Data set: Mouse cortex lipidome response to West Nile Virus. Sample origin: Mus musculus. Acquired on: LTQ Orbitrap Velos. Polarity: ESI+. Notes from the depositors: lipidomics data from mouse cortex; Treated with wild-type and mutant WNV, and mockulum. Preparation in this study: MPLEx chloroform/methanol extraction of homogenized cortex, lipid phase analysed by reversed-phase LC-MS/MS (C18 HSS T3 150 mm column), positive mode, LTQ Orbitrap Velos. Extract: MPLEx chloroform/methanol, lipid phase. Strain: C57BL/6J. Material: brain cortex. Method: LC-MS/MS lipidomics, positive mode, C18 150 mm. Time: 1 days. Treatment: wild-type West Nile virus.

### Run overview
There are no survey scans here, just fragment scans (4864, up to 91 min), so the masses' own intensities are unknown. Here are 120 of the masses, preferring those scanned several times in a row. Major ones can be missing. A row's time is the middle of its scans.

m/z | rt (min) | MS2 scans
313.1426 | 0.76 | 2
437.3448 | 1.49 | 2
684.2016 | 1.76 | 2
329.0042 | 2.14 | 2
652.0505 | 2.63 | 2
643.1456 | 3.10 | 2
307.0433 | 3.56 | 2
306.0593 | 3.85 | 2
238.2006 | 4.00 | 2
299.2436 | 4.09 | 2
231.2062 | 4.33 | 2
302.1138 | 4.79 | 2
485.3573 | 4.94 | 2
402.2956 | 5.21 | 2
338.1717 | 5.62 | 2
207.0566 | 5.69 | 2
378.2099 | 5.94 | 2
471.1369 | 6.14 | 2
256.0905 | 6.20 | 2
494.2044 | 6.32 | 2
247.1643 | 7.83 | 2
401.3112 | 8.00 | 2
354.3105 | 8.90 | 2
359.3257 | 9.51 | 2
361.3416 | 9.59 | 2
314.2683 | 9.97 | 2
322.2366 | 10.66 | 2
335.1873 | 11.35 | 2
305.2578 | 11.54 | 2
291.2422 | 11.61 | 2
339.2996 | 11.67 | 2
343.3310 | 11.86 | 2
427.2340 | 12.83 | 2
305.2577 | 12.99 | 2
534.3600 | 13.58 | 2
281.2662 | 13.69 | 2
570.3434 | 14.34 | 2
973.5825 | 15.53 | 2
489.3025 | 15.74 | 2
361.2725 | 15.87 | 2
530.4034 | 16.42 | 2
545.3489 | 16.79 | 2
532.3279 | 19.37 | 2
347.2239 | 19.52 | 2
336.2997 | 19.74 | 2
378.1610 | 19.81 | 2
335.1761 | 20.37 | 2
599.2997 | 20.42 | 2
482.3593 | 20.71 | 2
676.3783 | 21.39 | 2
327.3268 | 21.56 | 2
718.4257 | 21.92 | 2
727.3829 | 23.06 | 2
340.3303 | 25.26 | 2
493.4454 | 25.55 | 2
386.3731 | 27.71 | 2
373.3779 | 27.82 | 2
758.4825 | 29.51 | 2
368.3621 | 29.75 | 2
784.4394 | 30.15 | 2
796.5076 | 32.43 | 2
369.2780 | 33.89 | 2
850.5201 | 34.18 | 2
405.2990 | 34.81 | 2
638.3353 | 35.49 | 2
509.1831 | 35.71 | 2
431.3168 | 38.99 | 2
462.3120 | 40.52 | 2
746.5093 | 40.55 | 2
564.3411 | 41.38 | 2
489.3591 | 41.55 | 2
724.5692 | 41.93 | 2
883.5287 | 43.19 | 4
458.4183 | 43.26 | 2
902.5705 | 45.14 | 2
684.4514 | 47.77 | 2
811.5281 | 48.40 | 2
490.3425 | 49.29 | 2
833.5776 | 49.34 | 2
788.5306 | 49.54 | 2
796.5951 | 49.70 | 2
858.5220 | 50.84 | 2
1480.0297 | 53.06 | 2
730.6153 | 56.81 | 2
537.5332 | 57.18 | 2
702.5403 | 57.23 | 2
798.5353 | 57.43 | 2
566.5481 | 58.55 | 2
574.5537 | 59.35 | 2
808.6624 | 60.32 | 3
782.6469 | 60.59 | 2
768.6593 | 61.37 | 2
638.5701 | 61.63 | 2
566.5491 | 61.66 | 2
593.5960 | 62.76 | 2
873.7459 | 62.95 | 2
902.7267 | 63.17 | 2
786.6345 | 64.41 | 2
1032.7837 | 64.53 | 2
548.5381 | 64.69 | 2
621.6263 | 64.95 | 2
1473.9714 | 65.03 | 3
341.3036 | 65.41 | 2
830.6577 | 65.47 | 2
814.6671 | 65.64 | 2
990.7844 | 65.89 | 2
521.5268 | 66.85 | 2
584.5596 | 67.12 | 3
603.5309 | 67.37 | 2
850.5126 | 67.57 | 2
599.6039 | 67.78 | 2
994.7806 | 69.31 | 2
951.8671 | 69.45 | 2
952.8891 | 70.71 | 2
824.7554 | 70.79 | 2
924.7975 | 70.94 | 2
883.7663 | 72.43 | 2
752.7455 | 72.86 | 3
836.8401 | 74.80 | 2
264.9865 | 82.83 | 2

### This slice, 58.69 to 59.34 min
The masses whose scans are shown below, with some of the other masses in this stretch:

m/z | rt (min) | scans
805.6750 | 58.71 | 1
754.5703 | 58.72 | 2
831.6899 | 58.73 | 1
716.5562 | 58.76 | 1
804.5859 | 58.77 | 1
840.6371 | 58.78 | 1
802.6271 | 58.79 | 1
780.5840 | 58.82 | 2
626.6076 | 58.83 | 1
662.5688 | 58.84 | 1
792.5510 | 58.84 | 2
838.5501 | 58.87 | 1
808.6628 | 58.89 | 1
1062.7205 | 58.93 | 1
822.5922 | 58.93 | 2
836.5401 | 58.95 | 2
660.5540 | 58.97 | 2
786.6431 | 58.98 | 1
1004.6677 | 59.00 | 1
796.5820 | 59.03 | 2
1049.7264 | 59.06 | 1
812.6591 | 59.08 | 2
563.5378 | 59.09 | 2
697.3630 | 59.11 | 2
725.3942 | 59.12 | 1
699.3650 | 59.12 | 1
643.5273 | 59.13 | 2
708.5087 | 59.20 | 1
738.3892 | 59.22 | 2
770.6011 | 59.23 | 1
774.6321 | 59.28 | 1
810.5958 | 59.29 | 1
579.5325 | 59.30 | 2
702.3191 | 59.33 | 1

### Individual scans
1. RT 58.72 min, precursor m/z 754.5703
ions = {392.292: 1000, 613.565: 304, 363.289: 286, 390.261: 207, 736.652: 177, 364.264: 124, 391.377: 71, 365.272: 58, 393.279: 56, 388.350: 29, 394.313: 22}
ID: The ion is C43H81NO7P+. (p = 0.91).
Assigned peaks: m/z 393.279 C27H37O2+; m/z 392.292 C20H43NO4P+; m/z 364.264 C25H34NO+; m/z 363.289 C23H39O3+

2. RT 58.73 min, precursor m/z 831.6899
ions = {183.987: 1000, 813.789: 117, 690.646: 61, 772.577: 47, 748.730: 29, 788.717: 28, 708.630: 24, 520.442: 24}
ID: Tentative composition C47H96N2O7P+. A better scan would help confirm this.

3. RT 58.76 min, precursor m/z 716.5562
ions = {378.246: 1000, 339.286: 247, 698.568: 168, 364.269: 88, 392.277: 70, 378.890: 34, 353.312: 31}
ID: The ion is C40H79NO7P+. A better scan would help confirm this. (p = 0.96)

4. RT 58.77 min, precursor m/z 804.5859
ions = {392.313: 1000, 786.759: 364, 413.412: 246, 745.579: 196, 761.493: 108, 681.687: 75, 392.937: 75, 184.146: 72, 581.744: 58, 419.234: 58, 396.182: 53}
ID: Tentative composition C47H83NO7P+. A better scan would help confirm this.

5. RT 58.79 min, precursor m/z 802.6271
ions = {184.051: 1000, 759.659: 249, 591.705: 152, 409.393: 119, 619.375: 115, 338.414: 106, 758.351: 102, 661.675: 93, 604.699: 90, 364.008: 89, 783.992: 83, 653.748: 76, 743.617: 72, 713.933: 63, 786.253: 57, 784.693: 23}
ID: A weak lead: PC 37:1, C45H88NO8P, [M+H]+. A better scan would help confirm this. (p = 0.56)

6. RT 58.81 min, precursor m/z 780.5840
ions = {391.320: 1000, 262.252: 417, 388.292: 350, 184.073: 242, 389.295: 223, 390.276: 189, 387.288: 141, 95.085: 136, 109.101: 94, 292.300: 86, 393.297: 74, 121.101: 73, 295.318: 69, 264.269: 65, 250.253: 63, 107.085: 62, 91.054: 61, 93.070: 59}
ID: Tentative composition C45H83NO7P+. A better scan would help confirm this. (p = 0.79).
Assigned peaks: m/z 391.320 C25H43O3+; m/z 390.276 C20H41NO4P+; m/z 387.288 C25H39O3+; m/z 292.300 C20H38N+; m/z 264.269 C18H34N+; m/z 262.252 C18H32N+; m/z 250.253 C17H32N+; m/z 184.073 C5H15NO4P+; m/z 121.101 C9H13+; m/z 109.101 C8H13+; m/z 107.085 C8H11+; m/z 95.085 C7H11+; m/z 93.070 C7H9+; m/z 91.054 C7H7+

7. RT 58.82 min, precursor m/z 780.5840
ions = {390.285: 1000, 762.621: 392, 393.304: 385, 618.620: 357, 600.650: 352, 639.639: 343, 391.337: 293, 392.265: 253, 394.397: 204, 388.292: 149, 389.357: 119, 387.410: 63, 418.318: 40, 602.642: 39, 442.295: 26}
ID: The ion is C45H83NO7P+. A better scan would help confirm this.

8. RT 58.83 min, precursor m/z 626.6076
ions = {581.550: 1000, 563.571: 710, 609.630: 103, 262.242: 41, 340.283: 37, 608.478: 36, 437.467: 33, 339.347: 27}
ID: Tentative composition C39H80NO4+. A better scan would help confirm this. (p = 0.66).
Assigned peaks: m/z 581.550 C37H73O4+ (loss of C2H7N)

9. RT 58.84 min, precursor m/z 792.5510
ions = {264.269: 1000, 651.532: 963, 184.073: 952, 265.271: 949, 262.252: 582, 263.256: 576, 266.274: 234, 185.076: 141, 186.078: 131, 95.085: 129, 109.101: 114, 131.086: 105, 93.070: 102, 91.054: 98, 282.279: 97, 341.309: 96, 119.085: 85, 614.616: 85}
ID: Tentative composition C45H79NO8P+.

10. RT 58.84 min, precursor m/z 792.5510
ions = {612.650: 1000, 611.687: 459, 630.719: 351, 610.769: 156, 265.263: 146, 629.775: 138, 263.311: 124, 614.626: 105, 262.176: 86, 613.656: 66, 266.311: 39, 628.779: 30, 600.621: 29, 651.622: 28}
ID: The ion is C45H79NO8P+. A better scan would help confirm this. Some main peaks are unassigned, so the spectrum may be mixed.

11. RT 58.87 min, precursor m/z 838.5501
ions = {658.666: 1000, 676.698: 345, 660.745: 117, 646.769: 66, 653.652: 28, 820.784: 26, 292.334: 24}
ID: Tentative composition C46H79NO10P+. The selected precursor is its M+2 isotope peak.

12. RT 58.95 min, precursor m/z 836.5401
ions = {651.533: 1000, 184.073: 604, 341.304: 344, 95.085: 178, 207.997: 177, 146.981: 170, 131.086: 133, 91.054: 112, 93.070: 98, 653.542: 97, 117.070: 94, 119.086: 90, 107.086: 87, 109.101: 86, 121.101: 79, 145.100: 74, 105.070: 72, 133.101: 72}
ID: A weak lead: PS 40:6, C46H78NO10P, [M+H]+. (p = 0.67).
Assigned peaks: m/z 341.304 C21H41O3+; m/z 184.073 C5H15NO4P+; m/z 133.101 C10H13+; m/z 131.086 C10H11+; m/z 121.101 C9H13+; m/z 119.086 C9H11+; m/z 117.070 C9H9+; m/z 109.101 C8H13+; m/z 107.086 C8H11+; m/z 105.070 C8H9+; m/z 95.085 C7H11+; m/z 93.070 C7H9+; m/z 91.054 C7H7+

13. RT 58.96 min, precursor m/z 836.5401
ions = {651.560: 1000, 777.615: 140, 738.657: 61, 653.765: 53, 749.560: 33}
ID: The ion is C46H79NO10P+. A better scan would help confirm this. (p = 0.98)

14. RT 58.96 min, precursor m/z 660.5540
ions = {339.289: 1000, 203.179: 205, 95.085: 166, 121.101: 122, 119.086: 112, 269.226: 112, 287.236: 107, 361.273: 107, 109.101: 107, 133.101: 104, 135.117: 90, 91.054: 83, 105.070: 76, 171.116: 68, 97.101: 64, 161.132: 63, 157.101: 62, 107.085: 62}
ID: Tentative composition C41H74NO5+.
Assigned peaks: m/z 361.273 C23H37O3+; m/z 339.289 C21H39O3+; m/z 287.236 C20H31O+; m/z 269.226 C20H29+; m/z 203.179 C15H23+; m/z 171.116 C13H15+; m/z 161.132 C12H17+; m/z 157.101 C12H13+; m/z 135.117 C10H15+; m/z 133.101 C10H13+; m/z 121.101 C9H13+; m/z 119.086 C9H11+; m/z 109.101 C8H13+; m/z 107.085 C8H11+; m/z 105.070 C8H9+; m/z 97.101 C7H13+; m/z 95.085 C7H11+; m/z 91.054 C7H7+

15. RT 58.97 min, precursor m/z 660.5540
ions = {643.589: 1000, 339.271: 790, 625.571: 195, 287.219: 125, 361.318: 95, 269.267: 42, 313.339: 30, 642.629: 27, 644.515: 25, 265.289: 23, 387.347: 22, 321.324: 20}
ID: The ion is C41H74NO5+. A better scan would help confirm this. Some main peaks are unassigned, so the spectrum may be mixed.

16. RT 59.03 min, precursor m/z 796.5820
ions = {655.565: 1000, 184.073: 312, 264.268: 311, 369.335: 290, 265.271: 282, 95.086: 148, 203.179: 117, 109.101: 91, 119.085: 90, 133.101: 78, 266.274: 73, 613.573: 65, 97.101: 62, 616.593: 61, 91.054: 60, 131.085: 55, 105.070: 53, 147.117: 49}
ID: The ion is C45H83NO8P+. (p = 1.00).
Assigned peaks: m/z 655.565 C43H75O4+; m/z 369.335 C23H45O3+; m/z 264.268 C18H34N+; m/z 203.179 C15H23+; m/z 184.073 C5H15NO4P+; m/z 147.117 C11H15+; m/z 133.101 C10H13+; m/z 131.085 C10H11+; m/z 119.085 C9H11+; m/z 109.101 C8H13+; m/z 105.070 C8H9+; m/z 97.101 C7H13+; m/z 95.086 C7H11+; m/z 91.054 C7H7+

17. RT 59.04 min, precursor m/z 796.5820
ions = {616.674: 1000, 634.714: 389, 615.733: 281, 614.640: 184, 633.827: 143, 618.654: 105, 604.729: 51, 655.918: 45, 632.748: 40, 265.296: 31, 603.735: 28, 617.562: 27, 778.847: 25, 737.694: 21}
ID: The ion is C45H83NO8P+. A better scan would help confirm this. Some main peaks are unassigned, so the spectrum may be mixed.

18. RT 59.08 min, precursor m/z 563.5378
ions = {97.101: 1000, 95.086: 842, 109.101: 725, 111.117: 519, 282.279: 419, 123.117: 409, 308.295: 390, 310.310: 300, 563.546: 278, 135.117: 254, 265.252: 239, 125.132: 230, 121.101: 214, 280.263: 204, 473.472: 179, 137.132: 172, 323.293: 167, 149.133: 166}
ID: Small ions: 149.133 C11H17+, 137.132 C10H17+, 135.117 C10H15+, 125.132 C9H17+, 123.117 C9H15+, 121.101 C9H13+, 111.117 C8H15+, 109.101 C8H13+, 97.101 C7H13+, 95.086 C7H11+. Ranked ion formulas (unconfirmed): C37H71O3+, score 0.49.

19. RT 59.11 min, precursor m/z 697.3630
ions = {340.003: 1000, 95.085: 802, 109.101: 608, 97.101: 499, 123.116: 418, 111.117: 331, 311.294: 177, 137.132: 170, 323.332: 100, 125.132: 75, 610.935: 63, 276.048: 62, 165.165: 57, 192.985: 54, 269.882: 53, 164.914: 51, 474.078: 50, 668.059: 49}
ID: Small ions: 137.132 C10H17+, 125.132 C9H17+, 123.116 C9H15+, 111.117 C8H15+, 109.101 C8H13+, 97.101 C7H13+, 95.085 C7H11+.

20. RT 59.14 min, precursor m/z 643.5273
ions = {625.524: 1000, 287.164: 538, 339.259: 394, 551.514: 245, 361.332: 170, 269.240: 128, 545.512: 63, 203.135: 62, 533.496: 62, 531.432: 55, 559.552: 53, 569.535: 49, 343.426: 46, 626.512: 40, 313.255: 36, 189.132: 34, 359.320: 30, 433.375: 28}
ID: Tentative composition C41H71O5+.

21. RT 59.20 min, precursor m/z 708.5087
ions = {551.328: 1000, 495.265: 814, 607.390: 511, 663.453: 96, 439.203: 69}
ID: Ranked ion formulas (unconfirmed): C44H71NO4P+, score 0.12.

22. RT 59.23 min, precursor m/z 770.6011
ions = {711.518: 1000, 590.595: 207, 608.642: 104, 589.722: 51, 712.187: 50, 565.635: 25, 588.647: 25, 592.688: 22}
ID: Tentative composition C42H86NNaO7P+. A better scan would help confirm this.

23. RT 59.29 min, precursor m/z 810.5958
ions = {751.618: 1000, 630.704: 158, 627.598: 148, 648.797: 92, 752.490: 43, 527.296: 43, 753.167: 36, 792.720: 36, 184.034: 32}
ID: Tentative composition C46H85NO8P+. A better scan would help confirm this.

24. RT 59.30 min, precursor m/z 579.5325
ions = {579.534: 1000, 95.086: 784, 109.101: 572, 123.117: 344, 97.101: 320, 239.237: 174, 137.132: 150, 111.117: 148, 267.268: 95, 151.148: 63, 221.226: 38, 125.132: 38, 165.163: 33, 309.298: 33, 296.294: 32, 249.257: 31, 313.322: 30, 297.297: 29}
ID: Tentative composition C37H71O4+.
Assigned peaks: m/z 579.534 C37H71O4+ precursor; m/z 267.268 C18H35O+; m/z 239.237 C16H31O+; m/z 221.226 C16H29+; m/z 165.163 C12H21+; m/z 151.148 C11H19+; m/z 137.132 C10H17+; m/z 125.132 C9H17+; m/z 123.117 C9H15+; m/z 111.117 C8H15+; m/z 109.101 C8H13+; m/z 97.101 C7H13+; m/z 95.086 C7H11+

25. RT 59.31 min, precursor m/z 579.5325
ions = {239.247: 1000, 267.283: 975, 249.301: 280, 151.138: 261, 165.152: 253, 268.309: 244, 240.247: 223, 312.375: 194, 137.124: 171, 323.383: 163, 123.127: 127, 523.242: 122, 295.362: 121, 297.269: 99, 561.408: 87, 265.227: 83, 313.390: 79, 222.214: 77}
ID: The ion is C37H71O4+. A better scan would help confirm this.

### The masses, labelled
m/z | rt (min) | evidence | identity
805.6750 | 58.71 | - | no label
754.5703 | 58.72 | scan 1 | C43H81NO7P+
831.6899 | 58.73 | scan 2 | tentatively C47H96N2O7P+
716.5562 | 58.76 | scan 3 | probably C40H79NO7P+
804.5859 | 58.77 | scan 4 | tentatively C47H83NO7P+
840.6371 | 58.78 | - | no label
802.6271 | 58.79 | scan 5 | tentatively PC 37:1, C45H88NO8P [M+H]+
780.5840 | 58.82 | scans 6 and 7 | tentatively C45H83NO7P+
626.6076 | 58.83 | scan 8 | tentatively C39H80NO4+
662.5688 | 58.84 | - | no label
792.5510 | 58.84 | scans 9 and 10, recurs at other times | tentatively C45H79NO8P+ (perhaps background, or a peak's tail)
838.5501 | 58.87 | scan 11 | perhaps an isotope peak of C46H79NO10P+
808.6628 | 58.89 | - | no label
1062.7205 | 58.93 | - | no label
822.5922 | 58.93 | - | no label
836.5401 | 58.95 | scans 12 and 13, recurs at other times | tentatively PS 40:6, C46H78NO10P [M+H]+ (perhaps background, or a peak's tail)
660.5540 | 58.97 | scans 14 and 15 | tentatively C41H74NO5+
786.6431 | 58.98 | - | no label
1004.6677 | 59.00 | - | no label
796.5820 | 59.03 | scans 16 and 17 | C45H83NO8P+
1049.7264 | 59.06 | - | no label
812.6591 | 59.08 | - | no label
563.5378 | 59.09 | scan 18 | no label
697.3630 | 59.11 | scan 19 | no label
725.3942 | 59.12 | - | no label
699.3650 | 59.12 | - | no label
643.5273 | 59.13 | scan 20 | tentatively C41H71O5+
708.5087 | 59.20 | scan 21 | no label
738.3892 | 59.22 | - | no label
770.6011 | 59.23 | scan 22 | tentatively C42H86NNaO7P+
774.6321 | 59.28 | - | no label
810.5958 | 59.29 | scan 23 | tentatively C46H85NO8P+
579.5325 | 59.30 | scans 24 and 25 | tentatively C37H71O4+
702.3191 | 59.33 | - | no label